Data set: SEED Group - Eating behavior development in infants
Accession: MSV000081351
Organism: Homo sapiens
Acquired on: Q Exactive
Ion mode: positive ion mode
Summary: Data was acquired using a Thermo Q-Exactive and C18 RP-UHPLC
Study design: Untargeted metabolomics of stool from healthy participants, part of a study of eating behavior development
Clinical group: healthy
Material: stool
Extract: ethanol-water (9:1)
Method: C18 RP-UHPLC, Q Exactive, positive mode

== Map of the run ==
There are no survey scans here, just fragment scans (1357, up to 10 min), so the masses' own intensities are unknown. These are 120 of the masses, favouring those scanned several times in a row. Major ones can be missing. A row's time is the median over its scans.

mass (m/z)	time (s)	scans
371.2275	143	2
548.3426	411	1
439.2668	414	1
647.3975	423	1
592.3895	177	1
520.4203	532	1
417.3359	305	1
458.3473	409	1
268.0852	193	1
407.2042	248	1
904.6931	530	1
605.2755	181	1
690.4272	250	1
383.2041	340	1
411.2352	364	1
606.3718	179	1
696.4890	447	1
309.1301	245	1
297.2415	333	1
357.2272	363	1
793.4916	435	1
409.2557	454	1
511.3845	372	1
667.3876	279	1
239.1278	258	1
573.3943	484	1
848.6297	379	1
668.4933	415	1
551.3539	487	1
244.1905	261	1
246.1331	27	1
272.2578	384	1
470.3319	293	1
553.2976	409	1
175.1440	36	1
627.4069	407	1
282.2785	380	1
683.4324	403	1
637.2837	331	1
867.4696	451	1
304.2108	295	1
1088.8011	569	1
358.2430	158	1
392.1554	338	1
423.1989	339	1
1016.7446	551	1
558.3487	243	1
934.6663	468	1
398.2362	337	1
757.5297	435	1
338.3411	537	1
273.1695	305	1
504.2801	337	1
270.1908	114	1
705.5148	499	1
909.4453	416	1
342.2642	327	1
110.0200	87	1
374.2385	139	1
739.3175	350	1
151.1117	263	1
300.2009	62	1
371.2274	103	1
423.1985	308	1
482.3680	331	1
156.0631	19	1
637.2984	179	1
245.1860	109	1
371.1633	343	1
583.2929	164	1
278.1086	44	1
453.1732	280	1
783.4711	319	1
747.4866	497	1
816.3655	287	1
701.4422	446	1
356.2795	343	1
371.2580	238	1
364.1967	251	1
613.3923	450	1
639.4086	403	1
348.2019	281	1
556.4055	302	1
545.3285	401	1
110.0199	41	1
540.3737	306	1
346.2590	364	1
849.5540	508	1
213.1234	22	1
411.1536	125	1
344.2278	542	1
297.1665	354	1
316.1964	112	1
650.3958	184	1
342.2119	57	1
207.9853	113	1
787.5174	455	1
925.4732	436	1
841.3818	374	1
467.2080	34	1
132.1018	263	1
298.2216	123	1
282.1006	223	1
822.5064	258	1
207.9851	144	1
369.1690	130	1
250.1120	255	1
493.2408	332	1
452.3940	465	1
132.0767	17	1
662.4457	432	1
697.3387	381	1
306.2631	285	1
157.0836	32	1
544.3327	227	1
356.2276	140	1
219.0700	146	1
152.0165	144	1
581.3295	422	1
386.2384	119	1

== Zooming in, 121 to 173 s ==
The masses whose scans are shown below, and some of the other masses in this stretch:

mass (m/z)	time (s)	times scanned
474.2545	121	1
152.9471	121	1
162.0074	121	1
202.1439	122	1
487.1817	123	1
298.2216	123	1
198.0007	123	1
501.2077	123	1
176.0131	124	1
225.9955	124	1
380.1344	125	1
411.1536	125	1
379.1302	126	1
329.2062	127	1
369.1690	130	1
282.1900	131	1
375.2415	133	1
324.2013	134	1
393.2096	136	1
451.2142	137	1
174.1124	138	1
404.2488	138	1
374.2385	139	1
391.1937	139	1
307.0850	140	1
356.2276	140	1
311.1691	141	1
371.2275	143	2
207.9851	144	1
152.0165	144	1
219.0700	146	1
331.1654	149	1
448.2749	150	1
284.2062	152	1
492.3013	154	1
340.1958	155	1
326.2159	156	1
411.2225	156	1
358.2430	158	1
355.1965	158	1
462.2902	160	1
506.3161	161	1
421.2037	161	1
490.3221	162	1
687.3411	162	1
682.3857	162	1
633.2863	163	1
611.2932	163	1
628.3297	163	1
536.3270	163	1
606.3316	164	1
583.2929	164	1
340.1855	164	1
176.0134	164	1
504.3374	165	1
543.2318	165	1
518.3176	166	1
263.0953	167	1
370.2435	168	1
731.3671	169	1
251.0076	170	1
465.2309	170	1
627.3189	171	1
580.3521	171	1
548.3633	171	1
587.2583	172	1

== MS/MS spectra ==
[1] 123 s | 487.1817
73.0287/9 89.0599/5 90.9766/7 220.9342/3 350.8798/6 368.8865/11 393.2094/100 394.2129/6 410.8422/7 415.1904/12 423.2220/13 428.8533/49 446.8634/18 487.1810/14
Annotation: Low-mass fragments fit 89.0599 C4H9O2+, 73.0287 C3H5O2+. No formula scored well. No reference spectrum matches.

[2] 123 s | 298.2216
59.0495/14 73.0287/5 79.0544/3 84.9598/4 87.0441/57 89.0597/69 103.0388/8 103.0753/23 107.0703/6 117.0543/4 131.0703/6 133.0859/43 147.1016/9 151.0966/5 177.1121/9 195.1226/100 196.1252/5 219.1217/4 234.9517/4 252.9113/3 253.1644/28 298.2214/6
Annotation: Best ion formula, uncertain: C13H32NO6+.
Annotated peaks:
59.0495 C3H7O+
73.0287 C3H5O2+
87.0441 C4H7O2+
89.0597 C4H9O2+
103.0388 C4H7O3+
103.0753 C5H11O2+
107.0703 C4H11O3+
117.0543 C5H9O3+
131.0703 C6H11O3+
147.1016 C7H15O3+
151.0966 C6H15O4+
195.1226 C8H19O5+
253.1644 C11H25O6+ loss of C2H7N
298.2214 C13H32NO6+ precursor

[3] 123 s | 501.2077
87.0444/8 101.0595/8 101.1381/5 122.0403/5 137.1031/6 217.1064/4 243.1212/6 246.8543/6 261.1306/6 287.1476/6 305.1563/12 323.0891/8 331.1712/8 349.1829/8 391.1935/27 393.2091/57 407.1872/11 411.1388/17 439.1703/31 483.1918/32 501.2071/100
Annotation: Best ion formula, uncertain: C18H39NaO12P+. This ion alone may not settle the call.
Annotated peaks:
87.0444 C4H7O2+
101.0595 C5H9O2+
217.1064 C10H17O5+
243.1212 C10H20NaO5+
261.1306 C10H22NaO6+
287.1476 C12H24NaO6+
305.1563 C12H26NaO7+
349.1829 C14H30NaO8+
391.1935 C16H32NaO9+
393.2091 C16H34NaO9+
411.1388 C14H29NaO10P+ loss of C4H10O2
439.1703 C16H33NaO10P+ loss of C2H6O2
501.2071 C18H39NaO12P+ precursor

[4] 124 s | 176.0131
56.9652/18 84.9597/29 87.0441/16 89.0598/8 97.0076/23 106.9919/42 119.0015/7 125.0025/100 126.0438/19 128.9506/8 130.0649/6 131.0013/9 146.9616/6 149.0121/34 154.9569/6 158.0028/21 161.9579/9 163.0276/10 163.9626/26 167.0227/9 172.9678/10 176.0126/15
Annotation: Reads as calcium adduct ion (CaC6H6N3O+).

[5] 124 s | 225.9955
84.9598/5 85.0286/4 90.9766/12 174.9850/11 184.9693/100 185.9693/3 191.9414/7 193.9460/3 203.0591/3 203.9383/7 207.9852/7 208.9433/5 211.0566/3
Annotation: Reads as inorganic or metal-containing ion.

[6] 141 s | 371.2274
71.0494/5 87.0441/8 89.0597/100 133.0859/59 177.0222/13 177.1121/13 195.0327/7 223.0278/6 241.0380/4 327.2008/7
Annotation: Composition C16H35O9+; not identified further.
Annotated peaks:
71.0494 C4H7O+
87.0441 C4H7O2+
89.0597 C4H9O2+
177.1121 C8H17O4+
327.2008 C14H31O8+ loss of C2H4O

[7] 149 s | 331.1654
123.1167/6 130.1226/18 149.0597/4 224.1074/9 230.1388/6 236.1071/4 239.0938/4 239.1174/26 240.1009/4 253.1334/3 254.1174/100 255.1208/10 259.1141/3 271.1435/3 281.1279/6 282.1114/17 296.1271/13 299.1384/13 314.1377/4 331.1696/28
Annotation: Ion C18H23N2O4+, likely [M+H]+ of C18H22N2O4; structure open.
Annotated peaks:
123.1167 C9H15+
130.1226 C7H16NO+
149.0597 C9H9O2+
224.1074 C15H14NO+
236.1071 C16H14NO+
239.1174 C15H15N2O+ loss of C3H8O3
254.1174 C16H16NO2+ loss of C2H7NO2
281.1279 C17H17N2O2+
282.1114 C17H16NO3+
296.1271 C18H18NO3+ loss of H2O + NH3
299.1384 C17H19N2O3+ loss of CH4O
314.1377 C18H20NO4+ loss of NH3

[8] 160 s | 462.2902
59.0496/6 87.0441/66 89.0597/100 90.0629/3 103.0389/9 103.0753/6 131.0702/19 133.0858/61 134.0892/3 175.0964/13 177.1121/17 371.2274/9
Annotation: [M+NH4]+ of C19H40O11; a weak lead is OCCOCCOCCOCCOCCOCCOCCOCCOCCOCO or something close to it.
Annotated peaks:
59.0496 C3H7O+
87.0441 C4H7O2+
89.0597 C4H9O2+
103.0389 C4H7O3+
103.0753 C5H11O2+
131.0702 C6H11O3+
175.0964 C8H15O4+
177.1121 C8H17O4+
371.2274 C16H35O9+ loss of C3H9NO2

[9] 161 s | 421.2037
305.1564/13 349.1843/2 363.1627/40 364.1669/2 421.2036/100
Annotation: Best ion formula, uncertain: C17H34NaO10+.
Annotated peaks:
305.1564 C12H26NaO7+
363.1627 C14H28NaO9+ loss of C3H6O
421.2036 C17H34NaO10+ precursor

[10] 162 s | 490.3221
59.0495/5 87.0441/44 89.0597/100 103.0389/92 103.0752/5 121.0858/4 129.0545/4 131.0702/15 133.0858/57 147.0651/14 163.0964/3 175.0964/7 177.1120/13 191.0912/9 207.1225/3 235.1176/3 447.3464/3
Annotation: [M+NH4]+ of C21H44O11; best candidate, uncertain: COCCOCCOCCOCCOCCOCCOCCOCCOCCOCCO.
Annotated peaks:
59.0495 C3H7O+
87.0441 C4H7O2+
89.0597 C4H9O2+
103.0389 C4H7O3+
103.0752 C5H11O2+
121.0858 C5H13O3+
129.0545 C6H9O3+
131.0702 C6H11O3+
147.0651 C6H11O4+
175.0964 C8H15O4+
177.1120 C8H17O4+
191.0912 C8H15O5+
Ranked candidates for C21H44O11 [M+NH4]+:
COCCOCCOCCOCCOCCOCCOCCOCCOCCOCCO, p=53%
none of these, p=47%

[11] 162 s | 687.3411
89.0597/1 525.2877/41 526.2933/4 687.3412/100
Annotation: Ion C28H56NaO17+, likely [M+Na]+ of C28H56O17; structure open.
Annotated peaks:
525.2877 C22H46NaO12+
687.3412 C28H56NaO17+ precursor
Ranked candidates for C28H56O17 [M+Na]+:
OCCOCCOCCOCCOCCOCCOCCOCCOCCOCCOCCOC1OC(CO)C(O)C(O)C1O (in silico), p=18%
none of these, p=82%

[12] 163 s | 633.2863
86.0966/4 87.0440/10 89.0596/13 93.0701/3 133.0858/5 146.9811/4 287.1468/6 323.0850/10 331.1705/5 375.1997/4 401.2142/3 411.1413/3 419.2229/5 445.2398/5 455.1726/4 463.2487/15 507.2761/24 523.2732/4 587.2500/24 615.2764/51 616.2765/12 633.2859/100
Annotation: Losses from the precursor: H2O to 615.2764. Low-mass fragments fit 93.0701 C7H9+, 89.0596 C4H9O2+, 87.0440 C4H7O2+, 86.0966 C5H12N+. Possible markers: 89.0596 (polyethylene glycol unit). No formula scored well. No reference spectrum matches.

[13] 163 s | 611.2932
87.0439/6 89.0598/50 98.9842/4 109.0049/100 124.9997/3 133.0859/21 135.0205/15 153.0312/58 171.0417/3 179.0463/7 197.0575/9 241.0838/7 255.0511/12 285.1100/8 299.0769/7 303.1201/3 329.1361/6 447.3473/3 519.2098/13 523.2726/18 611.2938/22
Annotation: Low-mass fragments fit 89.0598 C4H9O2+, 87.0439 C4H7O2+. Possible markers: 89.0598 (polyethylene glycol unit). No formula scored well. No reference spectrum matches.

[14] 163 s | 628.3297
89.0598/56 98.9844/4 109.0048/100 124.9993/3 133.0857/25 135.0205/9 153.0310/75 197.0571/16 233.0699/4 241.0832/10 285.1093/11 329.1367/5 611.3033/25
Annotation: Losses from the precursor: NH3 to 611.3033. Low-mass fragments fit 89.0598 C4H9O2+. Possible markers: 89.0598 (polyethylene glycol unit). Formula candidates: C29H51NNaO12+, score 0.46. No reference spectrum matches.

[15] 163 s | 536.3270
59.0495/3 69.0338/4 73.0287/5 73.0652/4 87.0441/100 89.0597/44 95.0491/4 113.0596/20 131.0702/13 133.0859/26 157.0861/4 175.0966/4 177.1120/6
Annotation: Ion C22H50NO13+, likely [M+NH4]+ of C22H46O13; structure open.
Annotated peaks:
73.0287 C3H5O2+
87.0441 C4H7O2+
89.0597 C4H9O2+
95.0491 C6H7O+
113.0596 C6H9O2+
131.0702 C6H11O3+
175.0966 C8H15O4+
177.1120 C8H17O4+

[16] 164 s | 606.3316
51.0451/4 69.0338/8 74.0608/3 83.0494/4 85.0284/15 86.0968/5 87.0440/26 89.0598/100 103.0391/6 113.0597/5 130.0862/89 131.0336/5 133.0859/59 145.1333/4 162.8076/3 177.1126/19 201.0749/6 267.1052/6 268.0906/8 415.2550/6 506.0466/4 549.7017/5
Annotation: Low-mass fragments fit 130.0862 C6H12NO2+, 113.0597 C6H9O2+, 103.0391 C4H7O3+, 89.0598 C4H9O2+, 87.0440 C4H7O2+, 85.0284 C4H5O2+, 69.0338 C4H5O+. Possible markers: 89.0598 (polyethylene glycol unit). No formula scored well. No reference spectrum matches.

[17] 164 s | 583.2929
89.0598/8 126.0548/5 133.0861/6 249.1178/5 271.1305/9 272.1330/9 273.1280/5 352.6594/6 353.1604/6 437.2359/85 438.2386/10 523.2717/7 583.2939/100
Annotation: Losses from the precursor: C6H10O4 to 437.2359. Low-mass fragments fit 126.0548 C6H8NO2+, 89.0598 C4H9O2+. No formula scored well. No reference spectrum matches.

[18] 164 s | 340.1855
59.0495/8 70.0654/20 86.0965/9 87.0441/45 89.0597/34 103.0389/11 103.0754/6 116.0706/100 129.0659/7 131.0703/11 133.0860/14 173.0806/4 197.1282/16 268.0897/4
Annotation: [M+H]+ of C16H25N3O5; a weak lead is CCC(C)C(NC(=O)C1CCC(=O)N1)C(=O)N1CCCC1C(=O)O or something close to it.
Annotated peaks:
59.0495 C3H7O+
70.0654 C4H8N+
86.0965 C5H12N+
87.0441 C4H7O2+
89.0597 C4H9O2+
103.0389 C4H7O3+
103.0754 C5H11O2+
116.0706 C5H10NO2+
129.0659 C5H9N2O2+
131.0703 C6H11O3+
173.0806 C8H13O4+
197.1282 C10H17N2O2+

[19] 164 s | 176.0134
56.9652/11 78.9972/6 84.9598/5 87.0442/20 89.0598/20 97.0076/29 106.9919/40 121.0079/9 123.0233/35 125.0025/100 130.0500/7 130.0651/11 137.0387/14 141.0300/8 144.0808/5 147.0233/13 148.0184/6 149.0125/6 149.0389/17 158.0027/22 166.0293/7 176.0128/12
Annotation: Reads as calcium adduct ion (CaC6H6N3O+). A better scan would help confirm this.

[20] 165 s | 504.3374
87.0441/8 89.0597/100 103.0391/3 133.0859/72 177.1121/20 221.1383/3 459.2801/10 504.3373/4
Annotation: [M+NH4]+ of C22H46O11; best candidate, uncertain: CCOCCOCCOCCOCCOCCOCCOCCOCCOCCOCCO.
Annotated peaks:
87.0441 C4H7O2+
89.0597 C4H9O2+
177.1121 C8H17O4+
459.2801 C20H43O11+ loss of C2H7N
504.3373 C22H50NO11+ precursor
Ranked candidates for C22H46O11 [M+NH4]+:
CCOCCOCCOCCOCCOCCOCCOCCOCCOCCOCCO, p=64%
OCCOCCOCCOCCOCCCCOCCOCCOCCOCCOCCO, p=3%
none of these, p=33%

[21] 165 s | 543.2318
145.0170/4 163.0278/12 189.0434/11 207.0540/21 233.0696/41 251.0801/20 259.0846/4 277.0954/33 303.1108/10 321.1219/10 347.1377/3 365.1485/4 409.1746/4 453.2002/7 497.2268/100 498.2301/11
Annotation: Best ion formula, uncertain: C26H36N2NaO9+. This ion alone may not settle the call.
Annotated peaks:
251.0801 C13H12N2NaO2+
259.0846 C15H12N2NaO+
277.0954 C15H14N2NaO2+
303.1108 C17H16N2NaO2+
321.1219 C17H18N2NaO3+
365.1485 C19H22N2NaO4+
497.2268 C25H34N2NaO7+ loss of CH2O2

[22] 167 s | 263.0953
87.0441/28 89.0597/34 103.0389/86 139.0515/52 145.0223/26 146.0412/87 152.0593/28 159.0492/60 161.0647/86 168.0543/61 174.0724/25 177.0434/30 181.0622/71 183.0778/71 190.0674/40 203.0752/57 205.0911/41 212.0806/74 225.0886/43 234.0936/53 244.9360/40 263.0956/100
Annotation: Losses from the precursor: C2H4O2 to 203.0752. Low-mass fragments fit 103.0389 C4H7O3+, 89.0597 C4H9O2+, 87.0441 C4H7O2+. Possible markers: 89.0597 (polyethylene glycol unit). No formula scored well. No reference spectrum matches.

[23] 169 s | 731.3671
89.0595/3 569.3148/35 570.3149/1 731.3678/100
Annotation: Ion C30H60NaO18+, likely [M+Na]+ of C30H60O18; structure open.
Annotated peaks:
89.0595 C4H9O2+
569.3148 C24H50NaO13+
731.3678 C30H60NaO18+ precursor
Ranked candidates for C30H60O18 [M+Na]+:
OCCOCCOCCOCCOCCOCCOCCOCCOCCOCCOCCOCCOC1OC(CO)C(O)C(O)C1O (in silico), p=16%
none of these, p=84%

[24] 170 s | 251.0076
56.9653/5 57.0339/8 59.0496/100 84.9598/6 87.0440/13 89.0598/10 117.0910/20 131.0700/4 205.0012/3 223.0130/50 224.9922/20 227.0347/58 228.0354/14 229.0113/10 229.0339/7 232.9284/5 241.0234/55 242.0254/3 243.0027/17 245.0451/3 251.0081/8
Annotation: Losses from the precursor: CO to 223.0130. Low-mass fragments fit 87.0440 C4H7O2+, 59.0496 C3H7O+, 57.0339 C3H5O+. No formula scored well. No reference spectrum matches.

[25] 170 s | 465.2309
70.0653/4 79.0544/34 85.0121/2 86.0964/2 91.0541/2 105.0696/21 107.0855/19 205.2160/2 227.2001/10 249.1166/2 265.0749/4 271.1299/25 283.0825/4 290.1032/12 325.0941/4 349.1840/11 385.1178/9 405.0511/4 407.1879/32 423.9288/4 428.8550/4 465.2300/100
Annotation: Low-mass fragments fit 107.0855 C8H11+, 105.0696 C8H9+, 91.0541 C7H7+, 86.0964 C5H12N+, 79.0544 C6H7+, 70.0653 C4H8N+. No formula scored well. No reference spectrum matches.

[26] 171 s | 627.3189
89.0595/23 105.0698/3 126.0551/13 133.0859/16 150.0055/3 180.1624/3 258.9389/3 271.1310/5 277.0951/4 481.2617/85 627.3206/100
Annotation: Ion C26H52NaO15+, likely [M+Na]+ of C26H52O15; structure open. This ion alone may not settle the call.
Annotated peaks:
89.0595 C4H9O2+
481.2617 C20H42NaO11+
627.3206 C26H52NaO15+ precursor

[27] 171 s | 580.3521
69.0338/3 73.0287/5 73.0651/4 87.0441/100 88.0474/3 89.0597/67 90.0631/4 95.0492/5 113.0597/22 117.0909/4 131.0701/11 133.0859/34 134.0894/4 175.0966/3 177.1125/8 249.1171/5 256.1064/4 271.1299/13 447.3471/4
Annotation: Best ion formula, uncertain: C24H54NO14+.
Annotated peaks:
73.0287 C3H5O2+
87.0441 C4H7O2+
89.0597 C4H9O2+
95.0492 C6H7O+
113.0597 C6H9O2+
117.0909 C6H13O2+
131.0701 C6H11O3+
177.1125 C8H17O4+
Ranked candidates for C24H50O14 [M+NH4]+:
OCCOCCOCCOCCOCCOCCOCCOCCOCCOCCOCCOCCOO, p=20%
OCCOCCOCCOCCOCCOCCOOCCOCCOCCOCCOCCOCCO, p=4%
none of these, p=76%

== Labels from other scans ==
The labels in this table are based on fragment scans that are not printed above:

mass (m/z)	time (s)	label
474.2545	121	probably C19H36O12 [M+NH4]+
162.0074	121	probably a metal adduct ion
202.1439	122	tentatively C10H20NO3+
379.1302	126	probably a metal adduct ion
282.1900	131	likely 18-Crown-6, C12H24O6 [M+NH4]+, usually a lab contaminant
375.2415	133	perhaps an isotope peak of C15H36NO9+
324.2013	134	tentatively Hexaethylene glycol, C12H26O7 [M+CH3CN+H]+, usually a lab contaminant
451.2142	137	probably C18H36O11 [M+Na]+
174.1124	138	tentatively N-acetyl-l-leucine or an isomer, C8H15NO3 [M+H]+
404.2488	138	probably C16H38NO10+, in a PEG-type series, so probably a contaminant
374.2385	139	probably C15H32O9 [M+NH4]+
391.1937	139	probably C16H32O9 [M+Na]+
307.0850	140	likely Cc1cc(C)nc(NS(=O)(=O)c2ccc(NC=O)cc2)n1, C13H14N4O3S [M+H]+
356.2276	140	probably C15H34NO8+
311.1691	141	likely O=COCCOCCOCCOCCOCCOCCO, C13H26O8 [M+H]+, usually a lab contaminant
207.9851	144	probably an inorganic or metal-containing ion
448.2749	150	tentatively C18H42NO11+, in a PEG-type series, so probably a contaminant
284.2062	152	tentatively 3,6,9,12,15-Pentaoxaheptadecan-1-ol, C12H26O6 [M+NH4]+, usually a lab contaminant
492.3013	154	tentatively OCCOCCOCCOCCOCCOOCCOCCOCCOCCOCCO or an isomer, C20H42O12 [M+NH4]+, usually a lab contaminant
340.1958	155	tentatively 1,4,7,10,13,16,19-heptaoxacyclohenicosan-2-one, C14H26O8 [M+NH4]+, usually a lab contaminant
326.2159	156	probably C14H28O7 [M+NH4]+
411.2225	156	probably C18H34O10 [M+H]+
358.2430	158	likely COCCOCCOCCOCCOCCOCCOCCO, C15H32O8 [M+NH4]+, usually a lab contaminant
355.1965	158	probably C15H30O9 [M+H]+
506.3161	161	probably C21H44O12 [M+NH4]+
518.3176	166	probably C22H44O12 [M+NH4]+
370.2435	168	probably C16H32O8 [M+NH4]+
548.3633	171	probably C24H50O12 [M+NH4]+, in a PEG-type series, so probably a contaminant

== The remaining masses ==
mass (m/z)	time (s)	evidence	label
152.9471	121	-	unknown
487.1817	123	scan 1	unknown
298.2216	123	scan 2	tentatively C13H32NO6+
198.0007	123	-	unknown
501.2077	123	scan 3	tentatively C18H39NaO12P+
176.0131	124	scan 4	probably a calcium adduct ion
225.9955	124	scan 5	probably an inorganic or metal-containing ion
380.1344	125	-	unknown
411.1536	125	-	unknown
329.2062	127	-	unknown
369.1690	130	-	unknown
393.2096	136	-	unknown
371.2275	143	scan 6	C16H35O9+
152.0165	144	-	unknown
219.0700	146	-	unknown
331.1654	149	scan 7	probably C18H22N2O4 [M+H]+
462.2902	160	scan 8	tentatively OCCOCCOCCOCCOCCOCCOCCOCCOCCOCO or an isomer, C19H40O11 [M+NH4]+, usually a lab contaminant
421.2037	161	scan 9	tentatively C17H34NaO10+
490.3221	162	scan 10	tentatively COCCOCCOCCOCCOCCOCCOCCOCCOCCOCCO, C21H44O11 [M+NH4]+, usually a lab contaminant
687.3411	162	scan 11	probably C28H56O17 [M+Na]+, in a PEG-type series, so probably a contaminant
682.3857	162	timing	probably [M+NH4]+ of the molecule that gives 687.3411 (C28H56O17), in a PEG-type series, so probably a contaminant
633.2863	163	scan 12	unknown
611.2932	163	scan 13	unknown
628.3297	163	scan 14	unknown
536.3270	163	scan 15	probably C22H46O13 [M+NH4]+, in a PEG-type series, so probably a contaminant
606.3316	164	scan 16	unknown
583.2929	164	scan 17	unknown
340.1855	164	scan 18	tentatively CCC(C)C(NC(=O)C1CCC(=O)N1)C(=O)N1CCCC1C(=O)O or an isomer, C16H25N3O5 [M+H]+
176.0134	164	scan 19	probably a calcium adduct ion
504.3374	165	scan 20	tentatively CCOCCOCCOCCOCCOCCOCCOCCOCCOCCOCCO, C22H46O11 [M+NH4]+, usually a lab contaminant
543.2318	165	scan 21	tentatively C26H36N2NaO9+
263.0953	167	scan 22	unknown
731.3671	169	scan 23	probably C30H60O18 [M+Na]+, in a PEG-type series, so probably a contaminant
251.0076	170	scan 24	unknown
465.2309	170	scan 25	unknown
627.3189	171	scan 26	probably C26H52O15 [M+Na]+
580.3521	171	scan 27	tentatively C24H54NO14+, in a PEG-type series, so probably a contaminant
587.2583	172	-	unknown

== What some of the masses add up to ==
- At 162 s, 2 masses probably come from one molecule, C28H56O17, in a PEG-type series, so probably a contaminant: 687.3411 [M+Na]+ and 682.3857 [M+NH4]+.